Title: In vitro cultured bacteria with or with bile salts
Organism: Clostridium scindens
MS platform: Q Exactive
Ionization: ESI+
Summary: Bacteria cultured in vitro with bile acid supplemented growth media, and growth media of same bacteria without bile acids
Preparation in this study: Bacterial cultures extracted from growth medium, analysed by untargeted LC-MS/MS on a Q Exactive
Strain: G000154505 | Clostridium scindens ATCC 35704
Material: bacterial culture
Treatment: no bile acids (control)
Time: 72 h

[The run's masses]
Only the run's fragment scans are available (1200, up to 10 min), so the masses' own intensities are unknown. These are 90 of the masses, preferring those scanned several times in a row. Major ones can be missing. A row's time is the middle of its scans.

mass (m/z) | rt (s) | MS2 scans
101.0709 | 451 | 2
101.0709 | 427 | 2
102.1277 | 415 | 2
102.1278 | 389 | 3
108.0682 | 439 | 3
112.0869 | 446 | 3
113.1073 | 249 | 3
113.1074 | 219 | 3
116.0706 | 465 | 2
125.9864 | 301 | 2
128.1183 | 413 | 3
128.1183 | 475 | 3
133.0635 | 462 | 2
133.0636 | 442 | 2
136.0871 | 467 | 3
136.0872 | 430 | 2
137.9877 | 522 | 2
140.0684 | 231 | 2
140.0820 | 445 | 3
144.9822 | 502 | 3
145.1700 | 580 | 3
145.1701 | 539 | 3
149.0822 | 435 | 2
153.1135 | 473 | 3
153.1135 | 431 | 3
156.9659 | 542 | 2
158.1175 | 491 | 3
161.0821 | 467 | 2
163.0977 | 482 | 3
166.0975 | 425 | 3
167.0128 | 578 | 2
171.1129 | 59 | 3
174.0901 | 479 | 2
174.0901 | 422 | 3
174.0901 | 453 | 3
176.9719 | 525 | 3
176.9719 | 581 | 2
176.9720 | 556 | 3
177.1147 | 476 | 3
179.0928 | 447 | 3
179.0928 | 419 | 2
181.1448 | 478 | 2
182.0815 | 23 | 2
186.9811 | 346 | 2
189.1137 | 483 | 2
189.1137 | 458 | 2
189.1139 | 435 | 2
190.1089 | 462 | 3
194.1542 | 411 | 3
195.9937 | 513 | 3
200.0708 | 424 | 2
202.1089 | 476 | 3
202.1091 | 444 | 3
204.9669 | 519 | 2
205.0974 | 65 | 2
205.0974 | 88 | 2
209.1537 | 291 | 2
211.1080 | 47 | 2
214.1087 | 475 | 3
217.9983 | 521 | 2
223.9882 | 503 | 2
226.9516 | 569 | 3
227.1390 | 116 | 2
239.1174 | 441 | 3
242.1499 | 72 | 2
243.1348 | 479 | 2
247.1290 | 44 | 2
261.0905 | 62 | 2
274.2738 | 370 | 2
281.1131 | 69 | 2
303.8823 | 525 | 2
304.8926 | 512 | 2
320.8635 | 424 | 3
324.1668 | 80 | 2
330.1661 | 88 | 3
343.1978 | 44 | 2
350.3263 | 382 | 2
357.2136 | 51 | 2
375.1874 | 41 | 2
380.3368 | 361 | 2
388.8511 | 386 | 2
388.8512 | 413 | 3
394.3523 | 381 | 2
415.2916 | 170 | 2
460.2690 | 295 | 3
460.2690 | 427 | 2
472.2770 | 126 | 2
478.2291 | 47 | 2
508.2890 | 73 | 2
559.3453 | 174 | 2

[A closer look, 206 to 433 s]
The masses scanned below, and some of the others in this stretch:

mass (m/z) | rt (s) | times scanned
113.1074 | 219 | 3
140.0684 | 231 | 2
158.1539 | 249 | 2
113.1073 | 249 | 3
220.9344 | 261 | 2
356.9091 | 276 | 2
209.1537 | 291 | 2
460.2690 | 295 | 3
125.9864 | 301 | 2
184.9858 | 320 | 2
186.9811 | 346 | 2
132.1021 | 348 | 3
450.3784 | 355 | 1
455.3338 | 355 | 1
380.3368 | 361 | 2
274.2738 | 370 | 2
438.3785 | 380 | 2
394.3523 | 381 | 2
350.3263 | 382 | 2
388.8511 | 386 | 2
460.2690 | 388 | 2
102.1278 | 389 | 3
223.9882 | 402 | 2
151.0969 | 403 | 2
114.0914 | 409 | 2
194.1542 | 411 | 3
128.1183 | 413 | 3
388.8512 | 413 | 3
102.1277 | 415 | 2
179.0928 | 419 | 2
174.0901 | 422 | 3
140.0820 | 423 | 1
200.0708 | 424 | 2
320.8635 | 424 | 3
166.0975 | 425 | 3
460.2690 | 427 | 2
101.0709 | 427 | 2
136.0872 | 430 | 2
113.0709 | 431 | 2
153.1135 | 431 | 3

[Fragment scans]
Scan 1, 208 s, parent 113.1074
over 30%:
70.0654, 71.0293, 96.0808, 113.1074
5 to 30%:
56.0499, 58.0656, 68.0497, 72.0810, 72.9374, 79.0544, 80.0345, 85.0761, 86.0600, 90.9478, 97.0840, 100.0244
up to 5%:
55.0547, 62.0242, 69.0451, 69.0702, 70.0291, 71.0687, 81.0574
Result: C6H13N2+; most likely C6H12N2 as [M+H]+. No structure assigned.
Annotated peaks: 113.1074 precursor; 96.0808 C6H10N+; 85.0761 C4H9N2+; 72.0810 C4H10N+; 70.0654 C4H8N+; 68.0497 C4H6N+; 58.0656 C3H8N+; 56.0499 C3H6N+; 55.0547 C4H7+

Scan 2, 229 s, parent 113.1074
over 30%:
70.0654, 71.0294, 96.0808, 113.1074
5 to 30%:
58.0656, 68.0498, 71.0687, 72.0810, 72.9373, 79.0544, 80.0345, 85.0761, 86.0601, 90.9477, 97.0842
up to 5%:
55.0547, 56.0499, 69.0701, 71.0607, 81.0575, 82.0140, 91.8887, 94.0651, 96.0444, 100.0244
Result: C6H13N2+; most likely C6H12N2 as [M+H]+. No structure assigned.
Annotated peaks: 113.1074 precursor; 96.0808 C6H10N+; 85.0761 C4H9N2+; 72.0810 C4H10N+; 70.0654 C4H8N+; 68.0498 C4H6N+; 58.0656 C3H8N+; 55.0547 C4H7+

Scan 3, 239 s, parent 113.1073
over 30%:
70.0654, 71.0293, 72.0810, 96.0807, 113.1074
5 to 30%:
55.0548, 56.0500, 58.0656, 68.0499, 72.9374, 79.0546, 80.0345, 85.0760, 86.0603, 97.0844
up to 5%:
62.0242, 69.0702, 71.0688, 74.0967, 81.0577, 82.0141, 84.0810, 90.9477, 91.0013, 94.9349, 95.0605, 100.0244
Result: Ion formula C6H13N2+; adduct and structure open.
Annotated peaks: 113.1074 precursor; 96.0807 C6H10N+; 85.0760 C4H9N2+; 74.0967 C4H12N+; 72.0810 C4H10N+; 70.0654 C4H8N+; 69.0702 C5H9+; 68.0499 C4H6N+; 58.0656 C3H8N+; 56.0500 C3H6N+; 55.0548 C4H7+

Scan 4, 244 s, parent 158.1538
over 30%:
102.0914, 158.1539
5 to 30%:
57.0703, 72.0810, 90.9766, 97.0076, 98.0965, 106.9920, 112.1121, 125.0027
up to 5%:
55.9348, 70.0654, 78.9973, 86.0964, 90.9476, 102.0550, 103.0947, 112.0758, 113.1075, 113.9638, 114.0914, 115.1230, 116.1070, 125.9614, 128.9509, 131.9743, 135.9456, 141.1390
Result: Ion formula C9H20NO+; adduct and structure open.
Annotated peaks: 158.1539 precursor; 114.0914 C6H12NO+; 112.1121 C7H14N+; 102.0914 C5H12NO+; 98.0965 C6H12N+; 86.0964 C5H12N+; 72.0810 C4H10N+; 70.0654 C4H8N+; 57.0703 C4H9+

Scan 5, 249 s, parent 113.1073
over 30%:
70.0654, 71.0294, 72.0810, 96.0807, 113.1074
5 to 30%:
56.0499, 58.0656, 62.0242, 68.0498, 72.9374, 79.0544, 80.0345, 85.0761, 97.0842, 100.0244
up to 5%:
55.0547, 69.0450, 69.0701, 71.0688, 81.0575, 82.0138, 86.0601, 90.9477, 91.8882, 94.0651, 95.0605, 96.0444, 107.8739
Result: Ion formula C6H13N2+; adduct and structure open.
Annotated peaks: 113.1074 precursor; 96.0807 C6H10N+; 85.0761 C4H9N2+; 72.0810 C4H10N+; 70.0654 C4H8N+; 68.0498 C4H6N+; 58.0656 C3H8N+; 56.0499 C3H6N+; 55.0547 C4H7+

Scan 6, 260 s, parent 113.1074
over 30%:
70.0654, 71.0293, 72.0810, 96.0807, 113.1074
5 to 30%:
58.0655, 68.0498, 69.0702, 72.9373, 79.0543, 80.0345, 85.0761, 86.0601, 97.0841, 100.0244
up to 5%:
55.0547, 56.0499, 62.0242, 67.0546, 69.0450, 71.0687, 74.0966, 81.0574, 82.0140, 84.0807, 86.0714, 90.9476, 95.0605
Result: Ion formula C6H13N2+; adduct and structure open.
Annotated peaks: 113.1074 precursor; 96.0807 C6H10N+; 85.0761 C4H9N2+; 74.0966 C4H12N+; 72.0810 C4H10N+; 70.0654 C4H8N+; 69.0702 C5H9+; 68.0498 C4H6N+; 58.0655 C3H8N+; 56.0499 C3H6N+

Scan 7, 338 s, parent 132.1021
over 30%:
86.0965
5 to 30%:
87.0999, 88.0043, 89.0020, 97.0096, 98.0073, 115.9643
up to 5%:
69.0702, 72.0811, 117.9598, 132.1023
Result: C6H14NO2+; most likely C6H13NO2 as [M+H]+. No structure assigned. Class: Carboxylic acids and derivatives.
Annotated peaks: 132.1023 precursor; 86.0965 C5H12N+
Structure candidates for C6H13NO2 [M+H]+, most likely first: 13% Leucine, CC(C)CC(N)C(=O)O; 6% Isoleucine, CCC(C)C(N)C(=O)O; 4% Norleucine, CCCCC(N)C(=O)O; 77% other

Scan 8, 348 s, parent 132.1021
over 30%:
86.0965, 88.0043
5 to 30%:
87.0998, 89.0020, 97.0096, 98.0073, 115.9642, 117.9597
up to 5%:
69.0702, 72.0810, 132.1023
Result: C6H14NO2+; most likely C6H13NO2 as [M+H]+. No structure assigned. Class: Carboxylic acids and derivatives.
Annotated peaks: 132.1023 precursor; 86.0965 C5H12N+; 72.0810 C4H10N+
Structure candidates for C6H13NO2 [M+H]+, most likely first: 13% Leucine, CC(C)CC(N)C(=O)O; 6% Isoleucine, CCC(C)C(N)C(=O)O; 4% Norleucine, CCCCC(N)C(=O)O; 77% other

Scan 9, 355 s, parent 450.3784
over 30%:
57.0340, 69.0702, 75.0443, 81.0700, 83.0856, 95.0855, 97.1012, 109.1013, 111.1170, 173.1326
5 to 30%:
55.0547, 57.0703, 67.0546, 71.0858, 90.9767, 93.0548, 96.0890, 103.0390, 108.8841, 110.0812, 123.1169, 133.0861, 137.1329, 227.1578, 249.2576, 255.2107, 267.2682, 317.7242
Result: C24H52NO6+; most likely C24H48O6 as [M+NH4]+. No structure assigned. Class: Fatty Acyls.
Annotated peaks: 173.1326 C13H17+; 137.1329 C10H17+; 123.1169 C9H15+; 111.1170 C8H15+; 109.1013 C8H13+; 103.0390 C4H7O3+; 97.1012 C7H13+; 95.0855 C7H11+; 93.0548 C3H9O3+; 83.0856 C6H11+; 81.0700 C6H9+; 75.0443 C3H7O2+; 71.0858 C5H11+; 69.0702 C5H9+; 67.0546 C5H7+; 57.0703 C4H9+; 57.0340 C3H5O+; 55.0547 C4H7+

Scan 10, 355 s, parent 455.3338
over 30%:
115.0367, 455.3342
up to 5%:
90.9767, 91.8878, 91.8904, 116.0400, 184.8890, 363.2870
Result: Appears at about the same time as scan 9, and the two masses fit one molecule, C24H48O6, as [M+NH4]+ there and [M+Na]+ here. So this ion is probably C24H48NaO6+.
Annotated peaks: 455.3342 precursor; 115.0367 C3H8NaO3+

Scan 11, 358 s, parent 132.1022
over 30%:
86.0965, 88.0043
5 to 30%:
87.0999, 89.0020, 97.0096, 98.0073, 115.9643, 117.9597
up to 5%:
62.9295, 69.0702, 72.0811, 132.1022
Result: C6H14NO2+; most likely C6H13NO2 as [M+H]+. No structure assigned. Class: Carboxylic acids and derivatives.
Annotated peaks: 132.1022 precursor; 86.0965 C5H12N+
Structure candidates for C6H13NO2 [M+H]+, most likely first: 13% Leucine, CC(C)CC(N)C(=O)O; 6% Isoleucine, CCC(C)C(N)C(=O)O; 4% Norleucine, CCCCC(N)C(=O)O; 77% other

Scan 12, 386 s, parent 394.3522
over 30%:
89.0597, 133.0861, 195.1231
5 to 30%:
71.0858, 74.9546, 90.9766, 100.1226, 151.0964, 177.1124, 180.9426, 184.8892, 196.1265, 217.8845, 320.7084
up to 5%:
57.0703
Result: C21H48NO5+; most likely C21H44O5 as [M+NH4]+. No structure assigned. Class: Organooxygen compounds.
Annotated peaks: 195.1231 C8H19O5+; 151.0964 C6H15O4+; 71.0858 C5H11+; 57.0703 C4H9+
Structure candidates for C21H44O5 [M+NH4]+, most likely first: 13% 2-[2-[2-(2-tridecoxyethoxy)ethoxy]ethoxy]ethanol, CCCCCCCCCCCCCOCCOCCOCCOCCO; 6% 2-[2-[2-(2-tridecan-7-yloxyethoxy)ethoxy]ethoxy]ethanol, CCCCCCC(CCCCCC)OCCOCCOCCOCCO; 4% CCCCCCCCCCCC(C)OCCOCCOCCOCCO (in silico); 77% other

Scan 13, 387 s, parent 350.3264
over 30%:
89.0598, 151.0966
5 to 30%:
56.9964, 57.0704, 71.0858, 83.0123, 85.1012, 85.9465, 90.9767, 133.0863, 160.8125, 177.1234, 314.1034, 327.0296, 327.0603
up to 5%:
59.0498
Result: C19H44NO4+; most likely C19H40O4 as [M+NH4]+. No structure assigned. Class: Organooxygen compounds.
Annotated peaks: 151.0966 C6H15O4+; 85.1012 C6H13+; 71.0858 C5H11+; 59.0498 C3H7O+; 57.0704 C4H9+; 56.9964 C2HO2+
Structure candidates for C19H40O4 [M+NH4]+, most likely first: 50% 2-[2-(2-tridecoxyethoxy)ethoxy]ethanol, CCCCCCCCCCCCCOCCOCCOCCO; 9% 2-[2-(2-tridecan-2-yloxyethoxy)ethoxy]ethanol, CCCCCCCCCCCC(C)OCCOCCOCCO; 41% other

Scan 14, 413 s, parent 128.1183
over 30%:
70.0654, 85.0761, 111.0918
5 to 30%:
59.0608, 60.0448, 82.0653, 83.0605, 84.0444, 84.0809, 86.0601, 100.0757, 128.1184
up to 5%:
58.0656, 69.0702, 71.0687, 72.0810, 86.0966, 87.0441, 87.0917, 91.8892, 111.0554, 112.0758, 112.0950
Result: Ion formula C6H14N3+; adduct and structure open.
Annotated peaks: 128.1184 precursor; 111.0918 C6H11N2+; 85.0761 C4H9N2+; 84.0809 C5H10N+; 83.0605 C4H7N2+; 82.0653 C5H8N+; 72.0810 C4H10N+; 70.0654 C4H8N+; 59.0608 C2H7N2+
Structure candidates for C6H13N3 [M+H]+, most likely first: 10% 2-(2-methyl-4,5-dihydroimidazol-1-yl)ethanamine, CC1=NCCN1CCN; 90% other

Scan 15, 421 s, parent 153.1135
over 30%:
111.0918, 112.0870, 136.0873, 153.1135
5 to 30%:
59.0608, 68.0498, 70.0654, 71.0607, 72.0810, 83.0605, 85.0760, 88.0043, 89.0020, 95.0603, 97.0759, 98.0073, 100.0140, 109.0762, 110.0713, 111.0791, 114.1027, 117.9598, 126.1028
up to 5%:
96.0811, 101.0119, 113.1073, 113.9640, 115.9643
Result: Ion formula C7H13N4+; adduct and structure open.
Annotated peaks: 153.1135 precursor; 136.0873 C7H10N3+; 126.1028 C6H12N3+; 114.1027 C5H12N3+; 113.1073 C6H13N2+; 112.0870 C5H10N3+; 111.0918 C6H11N2+; 110.0713 C5H8N3+; 109.0762 C6H9N2+; 97.0759 C5H9N2+; 96.0811 C6H10N+; 95.0603 C5H7N2+; 85.0760 C4H9N2+; 83.0605 C4H7N2+; 72.0810 C4H10N+; 71.0607 C3H7N2+; 70.0654 C4H8N+; 68.0498 C4H6N+; 59.0608 C2H7N2+

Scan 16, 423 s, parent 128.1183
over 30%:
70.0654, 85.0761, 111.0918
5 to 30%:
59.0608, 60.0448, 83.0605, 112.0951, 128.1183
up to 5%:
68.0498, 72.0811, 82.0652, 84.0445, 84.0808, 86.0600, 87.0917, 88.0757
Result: Ion formula C6H14N3+; adduct and structure open.
Annotated peaks: 128.1183 precursor; 111.0918 C6H11N2+; 85.0761 C4H9N2+; 83.0605 C4H7N2+; 70.0654 C4H8N+; 59.0608 C2H7N2+
Structure candidates for C6H13N3 [M+H]+, most likely first: 10% 2-(2-methyl-4,5-dihydroimidazol-1-yl)ethanamine, CC1=NCCN1CCN; 90% other

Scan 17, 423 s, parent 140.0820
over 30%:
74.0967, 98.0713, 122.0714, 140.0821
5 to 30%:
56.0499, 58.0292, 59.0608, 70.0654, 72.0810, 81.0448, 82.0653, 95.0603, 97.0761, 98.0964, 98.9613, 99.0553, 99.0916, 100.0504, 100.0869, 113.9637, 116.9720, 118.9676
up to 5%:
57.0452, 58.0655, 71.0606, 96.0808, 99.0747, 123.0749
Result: C6H10N3O+; most likely C6H9N3O as [M+H]+. No structure assigned.
Annotated peaks: 140.0821 precursor; 122.0714 C6H8N3+; 100.0504 C3H6N3O+; 99.0553 C4H7N2O+; 98.0713 C4H8N3+; 97.0761 C5H9N2+; 95.0603 C5H7N2+; 82.0653 C5H8N+; 81.0448 C4H5N2+; 72.0810 C4H10N+; 71.0606 C3H7N2+; 70.0654 C4H8N+; 59.0608 C2H7N2+; 58.0655 C3H8N+; 58.0292 C2H4NO+; 57.0452 C2H5N2+; 56.0499 C3H6N+

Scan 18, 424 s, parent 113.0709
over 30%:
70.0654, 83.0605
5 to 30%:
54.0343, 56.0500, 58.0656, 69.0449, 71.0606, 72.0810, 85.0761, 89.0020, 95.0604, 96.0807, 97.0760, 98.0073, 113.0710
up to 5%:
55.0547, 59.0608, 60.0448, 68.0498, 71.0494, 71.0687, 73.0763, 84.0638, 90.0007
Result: C5H9N2O+; most likely C5H8N2O as [M+H]+. No structure assigned.
Annotated peaks: 113.0710 precursor; 95.0604 C5H7N2+; 85.0761 C4H9N2+; 83.0605 C4H7N2+; 71.0606 C3H7N2+; 70.0654 C4H8N+; 69.0449 C3H5N2+; 68.0498 C4H6N+; 58.0656 C3H8N+; 56.0500 C3H6N+; 54.0343 C3H4N+

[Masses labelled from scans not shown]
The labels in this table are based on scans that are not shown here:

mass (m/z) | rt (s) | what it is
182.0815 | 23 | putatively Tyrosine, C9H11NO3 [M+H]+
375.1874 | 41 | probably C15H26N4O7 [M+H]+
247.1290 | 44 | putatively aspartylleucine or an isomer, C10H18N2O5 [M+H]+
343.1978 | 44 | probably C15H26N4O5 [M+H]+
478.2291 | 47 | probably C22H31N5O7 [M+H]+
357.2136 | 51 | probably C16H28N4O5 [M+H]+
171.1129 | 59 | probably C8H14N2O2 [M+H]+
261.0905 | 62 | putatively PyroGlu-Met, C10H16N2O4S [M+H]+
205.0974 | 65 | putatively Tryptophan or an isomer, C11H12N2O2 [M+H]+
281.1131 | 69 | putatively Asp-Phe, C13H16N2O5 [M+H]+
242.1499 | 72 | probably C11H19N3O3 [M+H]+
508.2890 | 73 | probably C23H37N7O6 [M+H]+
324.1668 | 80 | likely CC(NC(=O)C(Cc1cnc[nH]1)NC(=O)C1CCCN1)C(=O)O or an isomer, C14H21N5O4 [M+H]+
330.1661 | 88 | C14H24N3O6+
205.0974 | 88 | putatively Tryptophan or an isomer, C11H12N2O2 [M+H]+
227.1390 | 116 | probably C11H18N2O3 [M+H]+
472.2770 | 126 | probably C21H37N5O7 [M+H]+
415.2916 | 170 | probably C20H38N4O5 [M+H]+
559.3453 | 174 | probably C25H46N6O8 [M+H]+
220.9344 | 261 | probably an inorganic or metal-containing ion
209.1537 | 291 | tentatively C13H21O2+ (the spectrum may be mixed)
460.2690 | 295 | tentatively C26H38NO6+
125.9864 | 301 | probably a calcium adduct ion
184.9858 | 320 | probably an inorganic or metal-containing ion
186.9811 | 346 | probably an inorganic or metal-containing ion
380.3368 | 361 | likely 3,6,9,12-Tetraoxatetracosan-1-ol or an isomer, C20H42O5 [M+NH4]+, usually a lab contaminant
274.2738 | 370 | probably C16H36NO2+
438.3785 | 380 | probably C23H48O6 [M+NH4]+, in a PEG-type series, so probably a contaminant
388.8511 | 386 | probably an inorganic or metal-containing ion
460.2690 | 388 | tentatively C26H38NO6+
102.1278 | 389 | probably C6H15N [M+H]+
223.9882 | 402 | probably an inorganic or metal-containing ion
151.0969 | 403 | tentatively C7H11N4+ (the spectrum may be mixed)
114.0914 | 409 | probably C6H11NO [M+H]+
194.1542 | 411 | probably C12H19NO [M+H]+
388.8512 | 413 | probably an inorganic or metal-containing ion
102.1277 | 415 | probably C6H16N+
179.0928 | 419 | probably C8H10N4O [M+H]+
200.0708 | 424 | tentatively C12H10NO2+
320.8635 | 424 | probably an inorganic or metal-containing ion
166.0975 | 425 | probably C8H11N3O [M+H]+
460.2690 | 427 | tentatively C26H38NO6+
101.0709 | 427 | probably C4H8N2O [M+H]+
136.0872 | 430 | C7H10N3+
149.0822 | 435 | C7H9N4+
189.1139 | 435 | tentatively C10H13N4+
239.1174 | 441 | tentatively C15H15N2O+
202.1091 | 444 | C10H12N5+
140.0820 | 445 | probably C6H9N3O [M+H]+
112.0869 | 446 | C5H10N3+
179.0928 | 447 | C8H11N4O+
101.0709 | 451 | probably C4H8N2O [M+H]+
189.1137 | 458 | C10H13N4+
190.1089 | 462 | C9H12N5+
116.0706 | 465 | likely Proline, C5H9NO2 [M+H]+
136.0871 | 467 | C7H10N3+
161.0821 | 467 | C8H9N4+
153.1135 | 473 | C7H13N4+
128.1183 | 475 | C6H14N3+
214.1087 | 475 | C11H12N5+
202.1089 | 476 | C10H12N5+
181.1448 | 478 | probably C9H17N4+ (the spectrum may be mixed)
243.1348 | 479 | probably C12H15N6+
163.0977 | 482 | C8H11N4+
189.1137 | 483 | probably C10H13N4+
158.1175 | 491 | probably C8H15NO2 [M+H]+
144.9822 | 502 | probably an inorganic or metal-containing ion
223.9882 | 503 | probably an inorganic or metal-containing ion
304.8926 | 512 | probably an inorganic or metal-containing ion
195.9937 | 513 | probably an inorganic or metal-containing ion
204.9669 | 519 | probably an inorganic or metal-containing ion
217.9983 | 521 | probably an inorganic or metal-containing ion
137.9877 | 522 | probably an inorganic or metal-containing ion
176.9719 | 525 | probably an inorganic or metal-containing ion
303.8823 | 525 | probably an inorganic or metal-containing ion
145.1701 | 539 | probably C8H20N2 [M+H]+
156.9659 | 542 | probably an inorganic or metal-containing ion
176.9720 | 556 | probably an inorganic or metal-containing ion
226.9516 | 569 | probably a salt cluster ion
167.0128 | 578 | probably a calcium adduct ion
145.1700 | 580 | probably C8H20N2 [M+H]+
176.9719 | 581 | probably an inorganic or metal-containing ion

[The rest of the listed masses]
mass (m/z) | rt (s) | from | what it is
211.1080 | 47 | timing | probably [M+H-2H2O]+ of the molecule that gives 247.1290 (putatively aspartylleucine or an isomer)
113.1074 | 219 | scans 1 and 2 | probably C6H12N2 [M+H]+
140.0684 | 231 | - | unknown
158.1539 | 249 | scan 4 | C9H20NO+
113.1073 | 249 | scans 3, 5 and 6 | C6H13N2+
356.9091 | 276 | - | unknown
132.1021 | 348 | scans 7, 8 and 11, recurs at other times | probably C6H13NO2 [M+H]+ (perhaps background, or a peak's tail)
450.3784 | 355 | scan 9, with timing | probably [M+NH4]+ of the molecule that gives 455.3338 (C24H48O6)
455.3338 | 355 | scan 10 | probably C24H48O6 [M+Na]+
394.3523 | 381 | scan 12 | probably C21H44O5 [M+NH4]+, in a PEG-type series, so probably a contaminant
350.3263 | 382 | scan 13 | probably C19H40O4 [M+NH4]+, in a PEG-type series, so probably a contaminant
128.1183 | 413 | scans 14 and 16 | C6H14N3+
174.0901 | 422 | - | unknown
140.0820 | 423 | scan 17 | probably C6H9N3O [M+H]+
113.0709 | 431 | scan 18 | probably C5H8N2O [M+H]+
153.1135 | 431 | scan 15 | C7H13N4+
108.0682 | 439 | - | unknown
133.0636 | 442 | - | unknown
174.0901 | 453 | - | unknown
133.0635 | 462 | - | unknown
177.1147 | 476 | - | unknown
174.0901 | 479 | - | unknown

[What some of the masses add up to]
- At 44 s, 2 masses probably come from one molecule, putatively aspartylleucine or an isomer (C10H18N2O5): 247.1290 [M+H]+ and 211.1080 [M+H-2H2O]+.
- At 355 s, 2 masses probably come from one molecule, C24H48O6: 455.3338 [M+Na]+ and 450.3784 [M+NH4]+.